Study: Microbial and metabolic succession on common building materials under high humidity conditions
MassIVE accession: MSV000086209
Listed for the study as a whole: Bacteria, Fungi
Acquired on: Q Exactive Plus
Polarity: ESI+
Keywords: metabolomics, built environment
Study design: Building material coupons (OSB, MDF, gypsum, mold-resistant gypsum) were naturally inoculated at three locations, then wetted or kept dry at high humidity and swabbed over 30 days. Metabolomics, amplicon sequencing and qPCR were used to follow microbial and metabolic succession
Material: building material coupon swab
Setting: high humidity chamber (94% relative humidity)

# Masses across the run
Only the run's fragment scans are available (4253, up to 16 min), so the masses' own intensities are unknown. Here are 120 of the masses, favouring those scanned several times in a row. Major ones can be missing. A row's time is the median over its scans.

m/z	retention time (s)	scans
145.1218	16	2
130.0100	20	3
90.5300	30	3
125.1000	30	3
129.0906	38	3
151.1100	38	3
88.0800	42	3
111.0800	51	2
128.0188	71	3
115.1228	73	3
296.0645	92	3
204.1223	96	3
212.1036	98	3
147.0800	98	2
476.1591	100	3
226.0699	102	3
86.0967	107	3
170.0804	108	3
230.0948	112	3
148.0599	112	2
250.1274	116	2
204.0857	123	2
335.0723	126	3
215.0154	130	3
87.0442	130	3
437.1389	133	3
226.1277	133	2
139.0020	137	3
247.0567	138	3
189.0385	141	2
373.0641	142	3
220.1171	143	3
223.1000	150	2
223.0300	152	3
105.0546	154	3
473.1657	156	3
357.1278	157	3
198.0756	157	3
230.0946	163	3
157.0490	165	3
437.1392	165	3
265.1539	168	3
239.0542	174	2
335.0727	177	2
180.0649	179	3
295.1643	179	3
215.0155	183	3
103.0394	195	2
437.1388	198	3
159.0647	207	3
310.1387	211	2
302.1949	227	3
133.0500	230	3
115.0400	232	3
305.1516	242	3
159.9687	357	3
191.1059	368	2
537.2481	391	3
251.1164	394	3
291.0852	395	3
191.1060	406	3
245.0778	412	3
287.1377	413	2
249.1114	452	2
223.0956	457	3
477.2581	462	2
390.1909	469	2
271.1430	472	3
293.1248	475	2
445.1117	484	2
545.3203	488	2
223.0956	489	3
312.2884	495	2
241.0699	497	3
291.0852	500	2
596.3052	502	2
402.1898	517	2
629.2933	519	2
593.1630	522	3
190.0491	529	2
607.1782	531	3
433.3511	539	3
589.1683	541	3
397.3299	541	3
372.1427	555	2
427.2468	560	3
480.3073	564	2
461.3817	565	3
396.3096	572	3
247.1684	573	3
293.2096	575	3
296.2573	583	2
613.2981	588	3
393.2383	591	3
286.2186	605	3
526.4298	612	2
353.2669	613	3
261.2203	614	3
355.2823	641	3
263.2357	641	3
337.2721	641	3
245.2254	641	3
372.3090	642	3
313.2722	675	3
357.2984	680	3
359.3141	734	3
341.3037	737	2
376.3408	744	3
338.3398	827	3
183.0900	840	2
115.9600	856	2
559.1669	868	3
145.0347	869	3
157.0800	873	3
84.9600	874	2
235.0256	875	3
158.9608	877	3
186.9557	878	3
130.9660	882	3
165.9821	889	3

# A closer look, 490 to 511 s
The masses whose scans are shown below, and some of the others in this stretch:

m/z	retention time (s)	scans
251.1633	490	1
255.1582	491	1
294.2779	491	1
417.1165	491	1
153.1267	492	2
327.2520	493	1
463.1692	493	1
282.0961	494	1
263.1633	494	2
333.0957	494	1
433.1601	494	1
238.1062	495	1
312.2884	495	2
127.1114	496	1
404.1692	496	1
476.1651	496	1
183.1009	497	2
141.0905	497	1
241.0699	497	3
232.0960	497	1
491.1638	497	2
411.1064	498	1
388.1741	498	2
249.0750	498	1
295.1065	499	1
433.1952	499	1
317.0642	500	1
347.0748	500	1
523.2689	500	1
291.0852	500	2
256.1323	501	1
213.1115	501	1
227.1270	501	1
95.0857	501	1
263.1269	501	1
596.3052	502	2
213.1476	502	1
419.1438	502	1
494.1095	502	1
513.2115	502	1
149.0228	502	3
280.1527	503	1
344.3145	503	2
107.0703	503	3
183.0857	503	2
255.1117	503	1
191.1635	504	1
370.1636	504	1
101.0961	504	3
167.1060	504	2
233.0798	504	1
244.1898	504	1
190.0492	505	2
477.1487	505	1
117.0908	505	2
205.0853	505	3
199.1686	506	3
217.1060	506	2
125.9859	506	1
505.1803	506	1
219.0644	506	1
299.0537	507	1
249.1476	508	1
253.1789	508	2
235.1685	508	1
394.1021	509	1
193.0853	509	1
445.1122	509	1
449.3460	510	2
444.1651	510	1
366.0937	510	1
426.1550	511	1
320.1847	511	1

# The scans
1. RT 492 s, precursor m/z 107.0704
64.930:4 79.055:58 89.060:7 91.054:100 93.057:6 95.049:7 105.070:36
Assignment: Ion formula C4H11O3+; adduct and structure open. This scan alone may not settle the call. Some main peaks are unassigned, so the spectrum may be mixed.

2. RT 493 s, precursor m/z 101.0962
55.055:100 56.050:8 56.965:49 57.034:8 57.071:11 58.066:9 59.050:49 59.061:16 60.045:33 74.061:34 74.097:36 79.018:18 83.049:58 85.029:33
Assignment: Ion formula probably C6H13O+. This scan alone may not settle the call.

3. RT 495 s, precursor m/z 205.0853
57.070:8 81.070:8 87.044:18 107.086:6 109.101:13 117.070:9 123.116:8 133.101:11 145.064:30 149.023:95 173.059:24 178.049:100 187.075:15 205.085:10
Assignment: Ion formula probably C12H13O3+. Confidence 0.86.
Possible structures (probability):
7% Monobutyl phthalate, CCCCOC(=O)c1ccccc1C(=O)O as [M+H-H2O]+
5% COC12C(=O)C=CC1C1C=C(C)C(=O)C12 as [M+H]+
3% Diethyl phthalate, CCOC(=O)c1ccccc1C(=O)OCC as [M+H-H2O]+
85% other
Annotated peaks:
57.070 C4H9+
81.070 C6H9+
87.044 C4H7O2+
107.086 C8H11+
117.070 C9H9+
133.101 C10H13+
145.064 C10H9O+
149.023 C8H5O3+
173.059 C11H9O2+
187.075 C12H11O2+
205.085 precursor

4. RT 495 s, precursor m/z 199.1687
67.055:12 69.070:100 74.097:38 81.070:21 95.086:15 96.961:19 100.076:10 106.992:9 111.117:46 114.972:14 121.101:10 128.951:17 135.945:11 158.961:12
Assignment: Likely formula C12H22O2 ([M+H]+, ion C12H23O2+). Confidence 0.87.
Annotated peaks:
67.055 C5H7+
69.070 C5H9+
81.070 C6H9+
95.086 C7H11+
111.117 C8H15+
121.101 C9H13+

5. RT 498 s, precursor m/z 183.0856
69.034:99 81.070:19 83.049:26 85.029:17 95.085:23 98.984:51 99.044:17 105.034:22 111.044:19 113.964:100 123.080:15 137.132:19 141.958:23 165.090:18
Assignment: Ion formula C6H15O6+; adduct and structure open. Some main peaks are unassigned, so the spectrum may be mixed.

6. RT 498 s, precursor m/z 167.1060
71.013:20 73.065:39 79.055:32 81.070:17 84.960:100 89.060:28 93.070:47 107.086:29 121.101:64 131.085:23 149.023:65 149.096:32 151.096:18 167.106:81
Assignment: Likely formula C10H14O2 ([M+H]+, ion C10H15O2+). Confidence 0.80.
Possible structures for C10H14O2 [M+H]+ (probability):
35% C=C(C)C1CC(=O)C2(C)OC2C1
11% Nepetalactone, CC1=COC(=O)C2C(C)CCC12
7% Wine lactone, CC1=CC2OC(=O)C(C)C2CC1
47% other
Annotated peaks:
71.013 C3H3O2+
73.065 C4H9O+
79.055 C6H7+
81.070 C6H9+
93.070 C7H9+
107.086 C8H11+
121.101 C9H13+
131.085 C10H11+
149.096 C10H13O+
167.106 precursor

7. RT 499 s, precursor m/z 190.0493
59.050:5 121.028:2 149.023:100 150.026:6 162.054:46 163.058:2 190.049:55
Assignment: Ion formula C10H8NO3+; adduct and structure open. Confidence 0.99.
Annotated peaks:
149.023 C8H5O3+
162.054 C9H8NO2+
190.049 precursor

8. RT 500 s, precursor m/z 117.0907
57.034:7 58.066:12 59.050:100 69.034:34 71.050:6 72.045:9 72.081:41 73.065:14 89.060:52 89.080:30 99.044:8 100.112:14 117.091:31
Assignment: Ion formula probably C6H13O2+. Confidence 0.76.
Annotated peaks:
57.034 C3H5O+
59.050 C3H7O+
69.034 C4H5O+
71.050 C4H7O+
73.065 C4H9O+
89.060 C4H9O2+
117.091 precursor

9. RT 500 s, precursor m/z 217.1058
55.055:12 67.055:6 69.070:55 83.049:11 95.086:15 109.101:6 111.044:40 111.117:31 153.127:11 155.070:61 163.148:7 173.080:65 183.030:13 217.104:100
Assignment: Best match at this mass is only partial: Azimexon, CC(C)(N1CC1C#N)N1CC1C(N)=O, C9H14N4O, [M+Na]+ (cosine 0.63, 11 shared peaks). Ranked ion formulas (unconfirmed): C10H17O5+, score 0.82. Under C10H17O5+: fragments: 173.080 C8H13O4+, 155.070 C8H11O3+, 111.117 C8H15+, 111.044 C6H7O2+, 109.101 C8H13+, 95.086 C7H11+, 83.049 C5H7O+, 69.070 C5H9+, 67.055 C5H7+, 55.055 C4H7+. Mass differences fit C6H10O5 to 55.055.

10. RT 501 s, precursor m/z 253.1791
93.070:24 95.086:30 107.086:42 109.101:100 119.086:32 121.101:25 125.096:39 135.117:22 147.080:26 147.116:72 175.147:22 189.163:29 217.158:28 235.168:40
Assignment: Likely formula C15H24O3 ([M+H]+, ion C15H25O3+). Confidence 0.78.
Annotated peaks:
93.070 C7H9+
95.086 C7H11+
107.086 C8H11+
109.101 C8H13+
119.086 C9H11+
121.101 C9H13+
125.096 C8H13O+
135.117 C10H15+
147.116 C11H15+
175.147 C13H19+
189.163 C14H21+
217.158 C15H21O+
235.168 C15H23O2+

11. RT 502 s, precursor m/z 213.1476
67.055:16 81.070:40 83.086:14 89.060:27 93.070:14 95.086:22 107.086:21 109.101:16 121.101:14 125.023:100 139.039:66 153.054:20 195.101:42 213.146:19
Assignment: Ion formula C12H21O3+; adduct and structure open. Some main peaks are unassigned, so the spectrum may be mixed.

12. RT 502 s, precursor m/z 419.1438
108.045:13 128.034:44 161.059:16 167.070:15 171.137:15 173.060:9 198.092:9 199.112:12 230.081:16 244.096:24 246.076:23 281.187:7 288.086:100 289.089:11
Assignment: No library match. Ranked ion formulas (unconfirmed): C20H23N2O8+, score 0.43. Low-mass fragments fit 128.034 C5H6NO3+, 108.045 C6H6NO+.

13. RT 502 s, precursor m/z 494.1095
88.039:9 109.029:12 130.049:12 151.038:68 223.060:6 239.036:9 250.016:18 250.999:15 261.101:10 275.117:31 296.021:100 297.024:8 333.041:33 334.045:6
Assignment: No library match. No formula scored well. Low-mass fragments fit 130.049 C5H8NO3+, 109.029 C6H5O2+, 88.039 C3H6NO2+.

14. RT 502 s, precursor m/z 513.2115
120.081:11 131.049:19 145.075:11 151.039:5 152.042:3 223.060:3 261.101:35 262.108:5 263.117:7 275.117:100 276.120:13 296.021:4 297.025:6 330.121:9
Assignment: Likely formula C29H28N4O5 ([M+H]+, ion C29H29N4O5+). Confidence 0.96. Class: Carboxylic acids and derivatives.
Annotated peaks:
120.081 C8H10N+
131.049 C9H7O+
145.075 C9H9N2+
151.039 C8H7O3+
261.101 C17H13N2O+
262.108 C14H16NO4+
263.117 C17H15N2O+
275.117 C18H15N2O+

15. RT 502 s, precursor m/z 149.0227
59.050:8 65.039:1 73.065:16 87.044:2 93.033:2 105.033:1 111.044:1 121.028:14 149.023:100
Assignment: Ion formula C8H5O3+; adduct and structure open.

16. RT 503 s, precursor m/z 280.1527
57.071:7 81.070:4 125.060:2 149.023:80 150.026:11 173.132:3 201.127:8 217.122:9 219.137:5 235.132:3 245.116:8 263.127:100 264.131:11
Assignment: Likely formula C15H18O4 ([M+NH4]+, ion C15H22NO4+). Confidence 0.83.
Annotated peaks:
57.071 C4H9+
81.070 C6H9+
149.023 C8H5O3+
201.127 C14H17O+
217.122 C14H17O2+
219.137 C14H19O2+
245.116 C15H17O3+
263.127 C15H19O4+

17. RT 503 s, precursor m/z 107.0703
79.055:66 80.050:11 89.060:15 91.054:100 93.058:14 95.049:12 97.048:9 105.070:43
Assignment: Ion formula C4H11O3+; adduct and structure open. This scan alone may not settle the call.

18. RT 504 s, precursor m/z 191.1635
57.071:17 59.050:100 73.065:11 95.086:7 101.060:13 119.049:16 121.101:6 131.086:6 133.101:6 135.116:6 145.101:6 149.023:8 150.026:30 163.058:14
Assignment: Ion formula probably C10H23O3+. Confidence 0.52.
Possible structures for C10H22O3 [M+H]+ (probability):
26% 1-(1-butoxypropan-2-yloxy)propan-2-ol, CCCCOCC(C)OCC(C)O
74% other
Annotated peaks:
57.071 C4H9+
59.050 C3H7O+
73.065 C4H9O+
95.086 C7H11+
101.060 C5H9O2+
121.101 C9H13+

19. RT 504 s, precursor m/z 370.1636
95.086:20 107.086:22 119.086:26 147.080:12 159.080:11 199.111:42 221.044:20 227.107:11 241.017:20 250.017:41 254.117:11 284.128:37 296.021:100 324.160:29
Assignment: Ion formula probably C21H24NO5+. Confidence 0.61.
Annotated peaks:
95.086 C7H11+
107.086 C8H11+
119.086 C9H11+
147.080 C10H11O+
159.080 C11H11O+
199.111 C14H15O+
221.044 C11H9O5+
227.107 C15H15O2+
254.117 C16H16NO2+
284.128 C17H18NO3+
324.160 C20H22NO3+

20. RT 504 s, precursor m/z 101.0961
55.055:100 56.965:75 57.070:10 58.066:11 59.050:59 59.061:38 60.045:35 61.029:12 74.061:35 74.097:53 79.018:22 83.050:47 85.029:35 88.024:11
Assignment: Ion formula probably C6H13O+. This scan alone may not settle the call. Some main peaks are unassigned, so the spectrum may be mixed.

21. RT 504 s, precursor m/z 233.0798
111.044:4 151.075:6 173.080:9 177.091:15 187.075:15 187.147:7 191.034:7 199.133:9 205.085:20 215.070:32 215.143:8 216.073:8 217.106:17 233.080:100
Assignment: Likely formula C13H12O4 ([M+H]+, ion C13H13O4+). Confidence 0.81.
Possible structures (probability):
11% Citrinin, CC1=C2C(=COC(C)C2C)C(=O)C(C(=O)O)=C1O as [M+H-H2O]+
3% CC=Cc1cc2cc(OC)cc(O)c2c(=O)o1 as [M+H]+ (in silico)
86% other
Annotated peaks:
111.044 C6H7O2+
151.075 C9H11O2+
177.091 C11H13O2+
187.075 C12H11O2+
191.034 C10H7O4+
205.085 C12H13O3+
215.070 C13H11O3+
233.080 precursor

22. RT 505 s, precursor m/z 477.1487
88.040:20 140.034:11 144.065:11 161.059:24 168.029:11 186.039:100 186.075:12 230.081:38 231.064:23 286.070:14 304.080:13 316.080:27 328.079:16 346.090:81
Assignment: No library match. Ranked ion formulas (unconfirmed): C22H25N2O10+, score 0.66. If right, neutral C22H24N2O10, [M+H]+. Under C22H25N2O10+: assigned product ions: 316.080 C16H14NO6+, 304.080 C15H14NO6+, 286.070 C15H12NO5+, 231.064 C13H11O4+, 230.081 C13H12NO3+, 186.075 C8H12NO4+, 186.039 C7H8NO5+, 168.029 C7H6NO4+, 161.059 C10H9O2+, 144.065 C6H10NO3+, 140.034 C6H6NO3+, 88.040 C3H6NO2+.

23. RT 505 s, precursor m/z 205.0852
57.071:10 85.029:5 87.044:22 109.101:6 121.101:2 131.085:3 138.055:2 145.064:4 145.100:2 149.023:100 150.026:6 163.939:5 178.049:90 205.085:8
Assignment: [M+H-H2O]+ of C12H14O4; probably Monobutyl phthalate, CCCCOC(=O)c1ccccc1C(=O)O or a near isomer. Confidence 0.75.
Possible structures for C12H14O4 [M+H-H2O]+ (probability):
30% Monobutyl phthalate, CCCCOC(=O)c1ccccc1C(=O)O
70% other
Annotated peaks:
57.071 C4H9+
85.029 C4H5O2+
87.044 C4H7O2+
145.064 C10H9O+
149.023 C8H5O3+
205.085 precursor

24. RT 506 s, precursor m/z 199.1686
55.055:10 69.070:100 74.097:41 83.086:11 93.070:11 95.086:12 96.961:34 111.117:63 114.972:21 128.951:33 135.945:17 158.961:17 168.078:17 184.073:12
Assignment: Likely formula C12H22O2 ([M+H]+, ion C12H23O2+). Confidence 0.86.
Annotated peaks:
55.055 C4H7+
69.070 C5H9+
83.086 C6H11+
93.070 C7H9+
95.086 C7H11+
111.117 C8H15+

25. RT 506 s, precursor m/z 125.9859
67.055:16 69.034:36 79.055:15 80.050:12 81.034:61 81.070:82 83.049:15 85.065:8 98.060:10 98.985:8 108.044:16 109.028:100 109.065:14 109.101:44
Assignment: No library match. No formula scored well.

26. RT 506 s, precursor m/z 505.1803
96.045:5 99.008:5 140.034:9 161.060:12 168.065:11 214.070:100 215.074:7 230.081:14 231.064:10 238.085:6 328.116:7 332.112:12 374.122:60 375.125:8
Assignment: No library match. No formula scored well. Low-mass fragments fit 140.034 C6H6NO3+, 99.008 C4H3O3+, 96.045 C5H6NO+.

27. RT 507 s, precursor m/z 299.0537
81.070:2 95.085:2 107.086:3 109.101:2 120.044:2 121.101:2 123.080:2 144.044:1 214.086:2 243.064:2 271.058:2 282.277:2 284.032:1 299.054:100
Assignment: Ion formula probably C16H11O6+. This ion alone may not settle the call.

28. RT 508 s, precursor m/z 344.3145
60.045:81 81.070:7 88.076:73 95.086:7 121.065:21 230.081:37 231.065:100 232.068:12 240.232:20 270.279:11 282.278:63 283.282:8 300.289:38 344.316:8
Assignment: Ion formula C20H42NO3+; adduct and structure open. Confidence 0.98.
Possible structures for C20H41NO3 [M+H]+ (probability):
39% 4-(hydroxymethyl)-2-methyl-6-tetradecyl-1,3-oxazinan-5-ol, CCCCCCCCCCCCCCC1OC(C)NC(CO)C1O
61% other
Annotated peaks:
60.045 C2H6NO+
81.070 C6H9+
88.076 C4H10NO+
95.086 C7H11+
121.065 C8H9O+
240.232 C15H30NO+
270.279 C17H36NO+
282.278 C18H36NO+
300.289 C18H38NO2+
344.316 precursor

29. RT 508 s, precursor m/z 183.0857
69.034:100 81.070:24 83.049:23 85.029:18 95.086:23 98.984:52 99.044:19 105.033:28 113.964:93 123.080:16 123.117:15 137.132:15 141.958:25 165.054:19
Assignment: [M+H]+ of C6H14O6; a weak lead is Mannitol, OCC(O)C(O)C(O)C(O)CO or something close to it.

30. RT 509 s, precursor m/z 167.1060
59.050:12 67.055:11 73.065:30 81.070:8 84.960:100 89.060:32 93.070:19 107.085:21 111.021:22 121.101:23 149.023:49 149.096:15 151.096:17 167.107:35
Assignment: Likely formula C10H14O2 ([M+H]+, ion C10H15O2+).

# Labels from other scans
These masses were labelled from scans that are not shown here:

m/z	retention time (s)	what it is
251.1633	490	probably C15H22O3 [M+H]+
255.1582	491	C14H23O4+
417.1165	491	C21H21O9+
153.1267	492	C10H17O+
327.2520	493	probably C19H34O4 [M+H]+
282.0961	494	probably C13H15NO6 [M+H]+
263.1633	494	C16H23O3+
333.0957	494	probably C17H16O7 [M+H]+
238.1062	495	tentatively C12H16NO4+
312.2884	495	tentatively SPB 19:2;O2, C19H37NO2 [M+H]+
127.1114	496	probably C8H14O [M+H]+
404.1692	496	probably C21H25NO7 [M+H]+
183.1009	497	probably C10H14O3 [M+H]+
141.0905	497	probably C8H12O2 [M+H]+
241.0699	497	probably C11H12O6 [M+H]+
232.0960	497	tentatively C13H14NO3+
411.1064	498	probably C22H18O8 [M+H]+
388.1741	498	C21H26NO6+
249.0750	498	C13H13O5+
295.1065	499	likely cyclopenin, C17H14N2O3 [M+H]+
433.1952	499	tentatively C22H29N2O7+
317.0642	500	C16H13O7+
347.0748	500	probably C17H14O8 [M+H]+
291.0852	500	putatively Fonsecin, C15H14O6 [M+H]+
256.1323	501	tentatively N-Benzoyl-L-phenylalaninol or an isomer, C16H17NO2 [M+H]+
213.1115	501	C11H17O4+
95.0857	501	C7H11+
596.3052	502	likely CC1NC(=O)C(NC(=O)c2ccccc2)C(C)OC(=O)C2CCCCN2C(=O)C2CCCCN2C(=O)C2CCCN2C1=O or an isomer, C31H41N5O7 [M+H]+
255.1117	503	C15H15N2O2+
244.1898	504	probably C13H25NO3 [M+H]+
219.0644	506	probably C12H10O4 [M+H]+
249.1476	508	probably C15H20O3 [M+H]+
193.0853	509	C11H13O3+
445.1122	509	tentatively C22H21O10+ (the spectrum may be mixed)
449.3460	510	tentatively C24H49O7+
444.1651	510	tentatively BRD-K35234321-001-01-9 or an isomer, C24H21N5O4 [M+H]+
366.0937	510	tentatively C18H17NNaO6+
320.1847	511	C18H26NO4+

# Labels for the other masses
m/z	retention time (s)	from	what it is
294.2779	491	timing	probably [M+H-H2O]+ of the molecule that gives 312.2884 (tentatively SPB 19:2;O2)
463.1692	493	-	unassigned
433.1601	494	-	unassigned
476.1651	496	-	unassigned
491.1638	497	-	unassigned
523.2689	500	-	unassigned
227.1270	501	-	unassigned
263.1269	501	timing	probably [M+H]+ of the molecule that gives 280.1527 (C15H18O4)
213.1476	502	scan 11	probably C12H21O3+ (the spectrum may be mixed)
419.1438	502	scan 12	unassigned
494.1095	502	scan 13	unassigned
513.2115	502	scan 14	probably C29H28N4O5 [M+H]+
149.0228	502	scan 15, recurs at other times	probably C8H5O3+ (perhaps background, or a peak's tail)
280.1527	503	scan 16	probably C15H18O4 [M+NH4]+
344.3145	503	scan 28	C20H42NO3+
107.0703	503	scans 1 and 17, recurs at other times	probably C4H11O3+ (the spectrum may be mixed) (perhaps background, or a peak's tail)
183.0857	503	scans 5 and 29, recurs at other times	tentatively Mannitol or an isomer, C6H14O6 [M+H]+ (perhaps background, or a peak's tail)
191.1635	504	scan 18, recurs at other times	tentatively C10H23O3+ (perhaps background, or a peak's tail)
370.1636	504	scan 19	tentatively C21H24NO5+
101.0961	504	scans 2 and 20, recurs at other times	tentatively C6H13O+ (perhaps background, or a peak's tail)
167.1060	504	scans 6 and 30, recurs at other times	probably C10H14O2 [M+H]+ (perhaps background, or a peak's tail)
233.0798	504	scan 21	probably C13H12O4 [M+H]+
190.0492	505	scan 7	C10H8NO3+
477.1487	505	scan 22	unassigned
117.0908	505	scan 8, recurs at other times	tentatively C6H13O2+ (perhaps background, or a peak's tail)
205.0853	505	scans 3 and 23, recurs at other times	likely Monobutyl phthalate or an isomer, C12H14O4 [M+H-H2O]+, usually a lab contaminant (perhaps background, or a peak's tail)
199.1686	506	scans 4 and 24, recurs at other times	probably C12H22O2 [M+H]+ (perhaps background, or a peak's tail)
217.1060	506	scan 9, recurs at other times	unassigned (perhaps background, or a peak's tail)
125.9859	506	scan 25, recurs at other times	unassigned (perhaps background, or a peak's tail)
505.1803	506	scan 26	unassigned
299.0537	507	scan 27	tentatively C16H11O6+
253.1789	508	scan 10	probably C15H24O3 [M+H]+
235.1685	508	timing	probably [M+H-H2O]+ of the molecule that gives 253.1789 (C15H24O3)
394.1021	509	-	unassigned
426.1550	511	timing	probably [M+H-H2O]+ of the molecule that gives 444.1651 (tentatively BRD-K35234321-001-01-9 or an isomer)

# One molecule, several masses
- At 495 s, 2 masses probably come from one molecule, tentatively SPB 19:2;O2 (C19H37NO2): 312.2884 [M+H]+ and 294.2779 [M+H-H2O]+.
- At 503 s, 2 masses probably come from one molecule, C15H18O4: 280.1527 [M+NH4]+ and 263.1269 [M+H]+.
- At 508 s, 2 masses probably come from one molecule, C15H24O3: 253.1789 [M+H]+ and 235.1685 [M+H-H2O]+.
- At 510 s, 2 masses probably come from one molecule, tentatively BRD-K35234321-001-01-9 or an isomer (C24H21N5O4): 444.1651 [M+H]+ and 426.1550 [M+H-H2O]+.